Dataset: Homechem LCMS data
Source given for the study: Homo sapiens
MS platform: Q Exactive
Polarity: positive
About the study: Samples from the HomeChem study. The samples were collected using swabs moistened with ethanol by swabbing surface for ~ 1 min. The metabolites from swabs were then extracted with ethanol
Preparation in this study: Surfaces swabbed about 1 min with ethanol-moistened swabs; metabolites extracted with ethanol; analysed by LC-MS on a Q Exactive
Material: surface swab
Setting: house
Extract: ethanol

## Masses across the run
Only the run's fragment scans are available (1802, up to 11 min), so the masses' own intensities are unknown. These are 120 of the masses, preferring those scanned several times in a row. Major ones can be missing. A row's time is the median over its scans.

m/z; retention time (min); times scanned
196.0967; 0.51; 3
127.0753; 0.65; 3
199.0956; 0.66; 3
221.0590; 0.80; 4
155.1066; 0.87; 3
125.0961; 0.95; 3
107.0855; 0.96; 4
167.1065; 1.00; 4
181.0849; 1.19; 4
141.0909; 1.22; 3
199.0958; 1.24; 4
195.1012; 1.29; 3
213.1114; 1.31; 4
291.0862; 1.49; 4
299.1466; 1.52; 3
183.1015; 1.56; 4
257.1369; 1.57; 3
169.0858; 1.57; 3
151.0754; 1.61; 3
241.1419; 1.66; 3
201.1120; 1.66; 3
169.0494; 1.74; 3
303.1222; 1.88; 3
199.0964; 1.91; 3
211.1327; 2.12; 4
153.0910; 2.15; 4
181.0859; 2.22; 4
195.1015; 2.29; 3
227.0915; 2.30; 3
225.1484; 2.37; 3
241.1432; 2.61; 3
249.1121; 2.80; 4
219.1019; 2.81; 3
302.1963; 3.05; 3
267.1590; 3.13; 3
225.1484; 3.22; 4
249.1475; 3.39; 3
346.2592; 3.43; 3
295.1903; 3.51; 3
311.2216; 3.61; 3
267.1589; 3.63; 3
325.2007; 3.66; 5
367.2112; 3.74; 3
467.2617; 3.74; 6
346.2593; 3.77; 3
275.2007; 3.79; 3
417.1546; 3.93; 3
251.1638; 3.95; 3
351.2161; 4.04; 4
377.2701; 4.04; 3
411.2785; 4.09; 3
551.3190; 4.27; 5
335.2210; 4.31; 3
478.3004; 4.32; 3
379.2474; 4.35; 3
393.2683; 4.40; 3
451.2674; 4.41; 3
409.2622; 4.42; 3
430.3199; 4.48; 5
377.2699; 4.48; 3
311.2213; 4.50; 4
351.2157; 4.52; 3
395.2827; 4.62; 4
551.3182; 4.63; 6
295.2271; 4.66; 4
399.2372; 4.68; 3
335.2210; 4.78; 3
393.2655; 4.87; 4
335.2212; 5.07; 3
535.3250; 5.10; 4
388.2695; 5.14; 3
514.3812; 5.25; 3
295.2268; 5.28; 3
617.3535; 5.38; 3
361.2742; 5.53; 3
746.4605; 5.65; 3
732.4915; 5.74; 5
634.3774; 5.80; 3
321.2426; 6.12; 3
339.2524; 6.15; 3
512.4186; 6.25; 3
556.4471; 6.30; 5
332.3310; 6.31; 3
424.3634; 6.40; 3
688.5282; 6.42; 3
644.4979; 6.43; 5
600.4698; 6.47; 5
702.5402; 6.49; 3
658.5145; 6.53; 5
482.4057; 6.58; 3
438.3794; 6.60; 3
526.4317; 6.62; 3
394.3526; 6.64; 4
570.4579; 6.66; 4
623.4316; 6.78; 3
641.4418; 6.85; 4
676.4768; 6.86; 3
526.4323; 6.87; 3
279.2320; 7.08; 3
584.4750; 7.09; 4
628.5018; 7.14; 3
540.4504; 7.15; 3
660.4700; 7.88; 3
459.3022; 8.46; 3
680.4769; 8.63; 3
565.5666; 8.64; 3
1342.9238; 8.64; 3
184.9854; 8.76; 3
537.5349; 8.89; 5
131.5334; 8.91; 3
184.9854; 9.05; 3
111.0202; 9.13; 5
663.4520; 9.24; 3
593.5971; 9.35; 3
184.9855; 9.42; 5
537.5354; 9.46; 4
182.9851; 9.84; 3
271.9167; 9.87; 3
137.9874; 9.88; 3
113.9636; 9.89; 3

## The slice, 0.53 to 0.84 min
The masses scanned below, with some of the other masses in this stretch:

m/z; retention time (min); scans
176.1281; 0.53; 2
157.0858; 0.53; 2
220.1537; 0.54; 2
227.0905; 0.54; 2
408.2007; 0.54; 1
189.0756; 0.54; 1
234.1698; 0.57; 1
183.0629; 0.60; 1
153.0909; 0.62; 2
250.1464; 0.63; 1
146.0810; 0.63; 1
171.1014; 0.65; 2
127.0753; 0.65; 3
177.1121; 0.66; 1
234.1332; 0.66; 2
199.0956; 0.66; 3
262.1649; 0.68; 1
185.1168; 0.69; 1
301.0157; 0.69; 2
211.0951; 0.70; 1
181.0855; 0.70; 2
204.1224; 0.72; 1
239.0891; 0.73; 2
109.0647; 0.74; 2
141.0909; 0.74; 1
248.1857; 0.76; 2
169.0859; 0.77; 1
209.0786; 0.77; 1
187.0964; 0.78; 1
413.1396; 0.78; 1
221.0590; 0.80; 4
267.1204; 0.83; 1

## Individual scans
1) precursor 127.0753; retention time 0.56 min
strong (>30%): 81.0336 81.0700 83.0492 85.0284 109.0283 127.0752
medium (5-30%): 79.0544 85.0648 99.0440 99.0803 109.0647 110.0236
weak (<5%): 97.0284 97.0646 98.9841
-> C7H11O2+; most likely C7H10O2 as [M+H]+. No structure assigned. Confidence 0.79.
Fragment ions: 79.0544 C6H7+ loss of CH4O2; 81.0336 C5H5O+ loss of C2H6O; 81.0700 C6H9+ loss of CH2O2; 83.0492 C5H7O+ loss of C2H4O; 85.0284 C4H5O2+ loss of C3H6; 85.0648 C5H9O+ loss of C2H2O; 99.0440 C5H7O2+ loss of C2H4; 99.0803 C6H11O+ loss of CO; 109.0647 C7H9O+ loss of H2O; 127.0752 C7H11O2+ precursor
Structure candidates for C7H10O2 [M+H]+, most likely first: 2-oxohept-3-enal, CCCC=CC(=O)C=O (9%); 5-propylfuran-3-one, CCCC1=CC(=O)CO1 (6%); 2-propylbut-2-enedial, CCCC(C=O)=CC=O (4%); 4-oxohept-2-enal, CCCC(=O)C=CC=O (4%); other (77%)

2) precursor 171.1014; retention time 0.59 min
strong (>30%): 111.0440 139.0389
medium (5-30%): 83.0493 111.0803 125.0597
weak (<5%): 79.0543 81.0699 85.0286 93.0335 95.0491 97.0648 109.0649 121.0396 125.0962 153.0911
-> C9H15O3+; most likely C9H14O3 as [M+H]+. No structure assigned. Much of the strong signal is not assigned to this ion.

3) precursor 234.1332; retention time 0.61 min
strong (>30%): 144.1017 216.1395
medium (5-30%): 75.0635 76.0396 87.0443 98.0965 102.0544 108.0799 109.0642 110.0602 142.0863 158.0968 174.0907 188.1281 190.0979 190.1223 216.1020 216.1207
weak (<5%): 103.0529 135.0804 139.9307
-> C10H20NO5+; most likely C10H19NO5 as [M+H]+. No structure assigned. Confidence 0.84. Likely class: Carboxylic acids and derivatives. This scan alone may not settle the call.
Fragment ions: 76.0396 C2H6NO2+; 87.0443 C4H7O2+; 98.0965 C6H12N+; 102.0544 C4H8NO2+; 108.0799 C7H10N+; 109.0642 C7H9O+; 110.0602 C6H8NO+; 142.0863 C7H12NO2+ loss of C3H8O3; 144.1017 C7H14NO2+ loss of C3H6O3; 188.1281 C9H18NO3+ loss of CH2O2
Structure candidates for C10H19NO5 [M+H]+, most likely first: CC(C)CC(NC(C(=O)O)C(C)O)C(=O)O (19%); other (81%)

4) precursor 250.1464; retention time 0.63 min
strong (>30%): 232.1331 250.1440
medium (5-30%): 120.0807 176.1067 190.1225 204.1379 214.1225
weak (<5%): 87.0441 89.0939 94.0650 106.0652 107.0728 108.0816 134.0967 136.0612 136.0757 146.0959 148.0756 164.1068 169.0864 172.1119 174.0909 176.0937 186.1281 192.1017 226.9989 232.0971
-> Ion formula probably C14H20NO3+. Confidence 0.80.
Fragment ions: 87.0441 C4H7O2+; 120.0807 C8H10N+; 136.0757 C8H10NO+; 164.1068 C10H14NO+ loss of C4H6O2; 172.1119 C12H14N+ loss of C2H6O3; 176.1067 C11H14NO+ loss of C3H6O2; 190.1225 C12H16NO+ loss of C2H4O2; 204.1379 C13H18NO+ loss of CH2O2; 214.1225 C14H16NO+ loss of 2 H2O; 232.1331 C14H18NO2+ loss of H2O; 250.1440 C14H20NO3+ precursor

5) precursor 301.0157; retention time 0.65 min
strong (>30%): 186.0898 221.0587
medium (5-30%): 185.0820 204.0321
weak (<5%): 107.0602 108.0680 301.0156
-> Mass differences fit SO3 to 221.0587. Ranked ion formulas (unconfirmed): C10H10ClN4O3S+, score 0.43.

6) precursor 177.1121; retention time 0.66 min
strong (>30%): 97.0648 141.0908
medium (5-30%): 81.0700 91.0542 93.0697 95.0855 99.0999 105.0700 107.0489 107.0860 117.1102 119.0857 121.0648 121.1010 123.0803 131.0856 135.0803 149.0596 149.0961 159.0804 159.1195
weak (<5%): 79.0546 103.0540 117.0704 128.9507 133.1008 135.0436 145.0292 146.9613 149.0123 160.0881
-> C8H17O4+; most likely C8H16O4 as [M+H]+. No structure assigned. Confidence 0.80.
Fragment ions: 79.0546 C6H7+; 81.0700 C6H9+; 91.0542 C7H7+; 93.0697 C7H9+; 95.0855 C7H11+; 97.0648 C6H9O+; 105.0700 C8H9+; 107.0489 C7H7O+; 141.0908 C8H13O2+ loss of 2 H2O

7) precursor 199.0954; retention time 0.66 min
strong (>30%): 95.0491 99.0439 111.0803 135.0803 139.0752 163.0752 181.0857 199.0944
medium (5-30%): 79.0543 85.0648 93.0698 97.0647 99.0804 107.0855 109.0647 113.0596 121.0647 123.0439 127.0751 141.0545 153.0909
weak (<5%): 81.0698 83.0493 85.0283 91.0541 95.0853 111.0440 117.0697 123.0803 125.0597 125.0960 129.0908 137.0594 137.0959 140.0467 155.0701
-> Mass differences fit H2O to 181.0857, 2 H2O to 163.0752, CH2O2 to 153.0909, C2H4O2 to 139.0752. Low-mass fragments fit 141.0545 C7H9O3+, 127.0751 C7H11O2+, 123.0439 C7H7O2+, 121.0647 C8H9O+, 113.0596 C6H9O2+, 111.0803 C7H11O+, 109.0647 C7H9O+, 107.0855 C8H11+, 99.0804 C6H11O+, 99.0439 C5H7O2+, 97.0647 C6H9O+, 95.0491 C6H7O+, 93.0698 C7H9+, 91.0541 C7H7+, 85.0648 C5H9O+, 83.0493 C5H7O+, 81.0698 C6H9+, 79.0543 C6H7+.

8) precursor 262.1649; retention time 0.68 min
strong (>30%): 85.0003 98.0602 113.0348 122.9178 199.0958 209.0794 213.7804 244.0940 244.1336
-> Ion formula probably C12H24NO5+.

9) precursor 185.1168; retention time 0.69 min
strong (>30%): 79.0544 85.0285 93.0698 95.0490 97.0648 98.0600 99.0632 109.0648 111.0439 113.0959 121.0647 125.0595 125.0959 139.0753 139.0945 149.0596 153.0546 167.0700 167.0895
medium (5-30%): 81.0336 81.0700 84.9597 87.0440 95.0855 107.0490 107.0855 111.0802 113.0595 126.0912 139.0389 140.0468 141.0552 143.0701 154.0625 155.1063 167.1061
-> C10H17O3+; most likely C10H16O3 as [M+H]+. No structure assigned. Confidence 0.85.
Fragment ions: 79.0544 C6H7+; 81.0336 C5H5O+; 81.0700 C6H9+; 85.0285 C4H5O2+; 87.0440 C4H7O2+ loss of C6H10O; 93.0698 C7H9+ loss of C3H8O3; 95.0490 C6H7O+ loss of C4H10O2; 95.0855 C7H11+ loss of C3H6O3; 97.0648 C6H9O+ loss of C4H8O2; 107.0490 C7H7O+; 107.0855 C8H11+ loss of C2H6O3; 109.0648 C7H9O+ loss of C3H8O2; 111.0439 C6H7O2+ loss of C4H10O; 111.0802 C7H11O+ loss of C3H6O2; 113.0595 C6H9O2+ loss of C4H8O; 113.0959 C7H13O+ loss of C3H4O2; 121.0647 C8H9O+; 125.0595 C7H9O2+ loss of C3H8O; 139.0753 C8H11O2+ loss of C2H6O; 141.0552 C7H9O3+ loss of C3H8; 143.0701 C7H11O3+ loss of C3H6; 155.1063 C9H15O2+ loss of CH2O; 167.1061 C10H15O2+ loss of H2O

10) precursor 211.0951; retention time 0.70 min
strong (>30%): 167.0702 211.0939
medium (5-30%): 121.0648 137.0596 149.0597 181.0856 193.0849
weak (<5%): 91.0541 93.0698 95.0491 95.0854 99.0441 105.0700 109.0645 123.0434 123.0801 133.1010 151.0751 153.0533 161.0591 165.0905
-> Ion formula probably C9H16NaO4+. The call may need more than this one scan.

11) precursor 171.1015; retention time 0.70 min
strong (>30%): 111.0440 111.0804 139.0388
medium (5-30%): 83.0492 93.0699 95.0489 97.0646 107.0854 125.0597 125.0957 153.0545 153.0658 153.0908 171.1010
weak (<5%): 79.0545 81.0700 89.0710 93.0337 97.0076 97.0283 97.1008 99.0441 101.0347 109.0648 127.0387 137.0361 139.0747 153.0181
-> C9H15O3+; most likely C9H14O3 as [M+H]+. No structure assigned. Confidence 0.80.
Fragment ions: 79.0545 C6H7+ loss of C3H8O3; 83.0492 C5H7O+ loss of C4H8O2; 93.0699 C7H9+ loss of C2H6O3; 95.0489 C6H7O+ loss of C3H8O2; 97.0646 C6H9O+ loss of C3H6O2; 107.0854 C8H11+ loss of CH2O2 + H2O; 109.0648 C7H9O+ loss of C2H6O2; 111.0440 C6H7O2+ loss of C3H8O; 111.0804 C7H11O+ loss of C2H4O2; 125.0597 C7H9O2+ loss of C2H6O; 153.0908 C9H13O2+ loss of H2O; 171.1010 C9H15O3+ precursor

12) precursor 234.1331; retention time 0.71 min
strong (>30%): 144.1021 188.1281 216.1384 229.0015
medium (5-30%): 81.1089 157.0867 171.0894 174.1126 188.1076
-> Ion formula probably C10H20NO5+.

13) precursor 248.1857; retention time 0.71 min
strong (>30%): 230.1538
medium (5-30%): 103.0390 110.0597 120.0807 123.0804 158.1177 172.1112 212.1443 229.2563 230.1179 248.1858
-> Ion formula probably C12H26NO4+. This scan alone may not settle the call.

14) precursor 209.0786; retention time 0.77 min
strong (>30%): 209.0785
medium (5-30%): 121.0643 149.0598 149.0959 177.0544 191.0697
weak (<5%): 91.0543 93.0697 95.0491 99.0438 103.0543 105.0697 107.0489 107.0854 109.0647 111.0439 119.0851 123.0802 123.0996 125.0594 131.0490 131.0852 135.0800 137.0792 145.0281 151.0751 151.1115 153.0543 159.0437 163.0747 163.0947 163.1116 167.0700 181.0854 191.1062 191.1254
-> Composition C9H14NaO4+; not identified further. Another ion of the same compound would help confirm this.

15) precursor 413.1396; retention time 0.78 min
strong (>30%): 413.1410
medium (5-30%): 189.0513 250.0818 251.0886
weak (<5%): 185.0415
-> [M+Na]+ of C17H26O10; a weak lead is COc1cc(CC(O)CO)cc(OC)c1OC1OC(CO)C(O)C(O)C1O or something close to it. Confidence 0.63.
Fragment ions: 185.0415 C6H10NaO5+; 189.0513 C9H10NaO3+; 250.0818 C11H15NaO5+•; 251.0886 C11H16NaO5+; 413.1410 C17H26NaO10+ precursor

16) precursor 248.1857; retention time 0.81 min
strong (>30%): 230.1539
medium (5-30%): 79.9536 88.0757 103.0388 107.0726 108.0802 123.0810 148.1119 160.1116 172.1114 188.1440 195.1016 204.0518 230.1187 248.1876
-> Composition C12H26NO4+; not identified further. This scan alone may not settle the call.

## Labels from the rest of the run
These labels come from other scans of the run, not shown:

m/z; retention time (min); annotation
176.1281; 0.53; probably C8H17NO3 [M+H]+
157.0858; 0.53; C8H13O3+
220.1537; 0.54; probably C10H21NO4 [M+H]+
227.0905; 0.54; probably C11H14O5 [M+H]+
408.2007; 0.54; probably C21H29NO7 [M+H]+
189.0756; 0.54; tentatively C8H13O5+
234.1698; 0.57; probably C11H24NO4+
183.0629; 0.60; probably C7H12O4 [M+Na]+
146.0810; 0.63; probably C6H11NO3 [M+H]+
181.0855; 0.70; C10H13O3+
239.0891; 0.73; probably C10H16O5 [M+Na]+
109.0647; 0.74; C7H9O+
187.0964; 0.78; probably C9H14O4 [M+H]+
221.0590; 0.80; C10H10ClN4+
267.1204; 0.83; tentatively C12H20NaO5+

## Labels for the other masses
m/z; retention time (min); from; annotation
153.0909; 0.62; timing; probably [M+H-H2O]+ of the molecule that gives 171.1014 (C9H14O3)
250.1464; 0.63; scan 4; tentatively C14H20NO3+
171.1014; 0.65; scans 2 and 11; probably C9H14O3 [M+H]+ (the spectrum may be mixed)
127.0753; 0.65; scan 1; probably C7H10O2 [M+H]+
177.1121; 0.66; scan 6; probably C8H16O4 [M+H]+
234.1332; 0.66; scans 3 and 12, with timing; probably [M+NH4]+ of the molecule that gives 239.0891 (C10H16O5)
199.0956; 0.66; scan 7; unassigned
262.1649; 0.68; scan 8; tentatively C12H24NO5+
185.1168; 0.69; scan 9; probably C10H16O3 [M+H]+
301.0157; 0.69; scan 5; unassigned
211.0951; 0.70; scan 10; tentatively C9H16NaO4+
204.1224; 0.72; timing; probably [M+NH4]+ of the molecule that gives 187.0964 (C9H14O4)
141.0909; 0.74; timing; probably [M+H-2H2O]+ of the molecule that gives 177.1121 (C8H16O4)
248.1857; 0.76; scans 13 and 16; tentatively C12H26NO4+
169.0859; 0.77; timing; probably [M+H-H2O]+ of the molecule that gives 187.0964 (C9H14O4)
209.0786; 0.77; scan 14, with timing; probably [M+Na]+ of the molecule that gives 187.0964 (C9H14O4)
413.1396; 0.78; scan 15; tentatively COc1cc(CC(O)CO)cc(OC)c1OC1OC(CO)C(O)C(O)C1O or an isomer, C17H26O10 [M+Na]+

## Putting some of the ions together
- At 0.65 min, 2 masses probably come from one molecule, C9H14O3: 171.1014 [M+H]+ and 153.0909 [M+H-H2O]+.
- At 0.66 min, 2 masses probably come from one molecule, C8H16O4: 177.1121 [M+H]+ and 141.0909 [M+H-2H2O]+.
- At 0.73 min, 2 masses probably come from one molecule, C10H16O5: 239.0891 [M+Na]+ and 234.1332 [M+NH4]+.
- At 0.78 min, 4 masses probably come from one molecule, C9H14O4: 187.0964 [M+H]+, 209.0786 [M+Na]+, 204.1224 [M+NH4]+ and 169.0859 [M+H-H2O]+.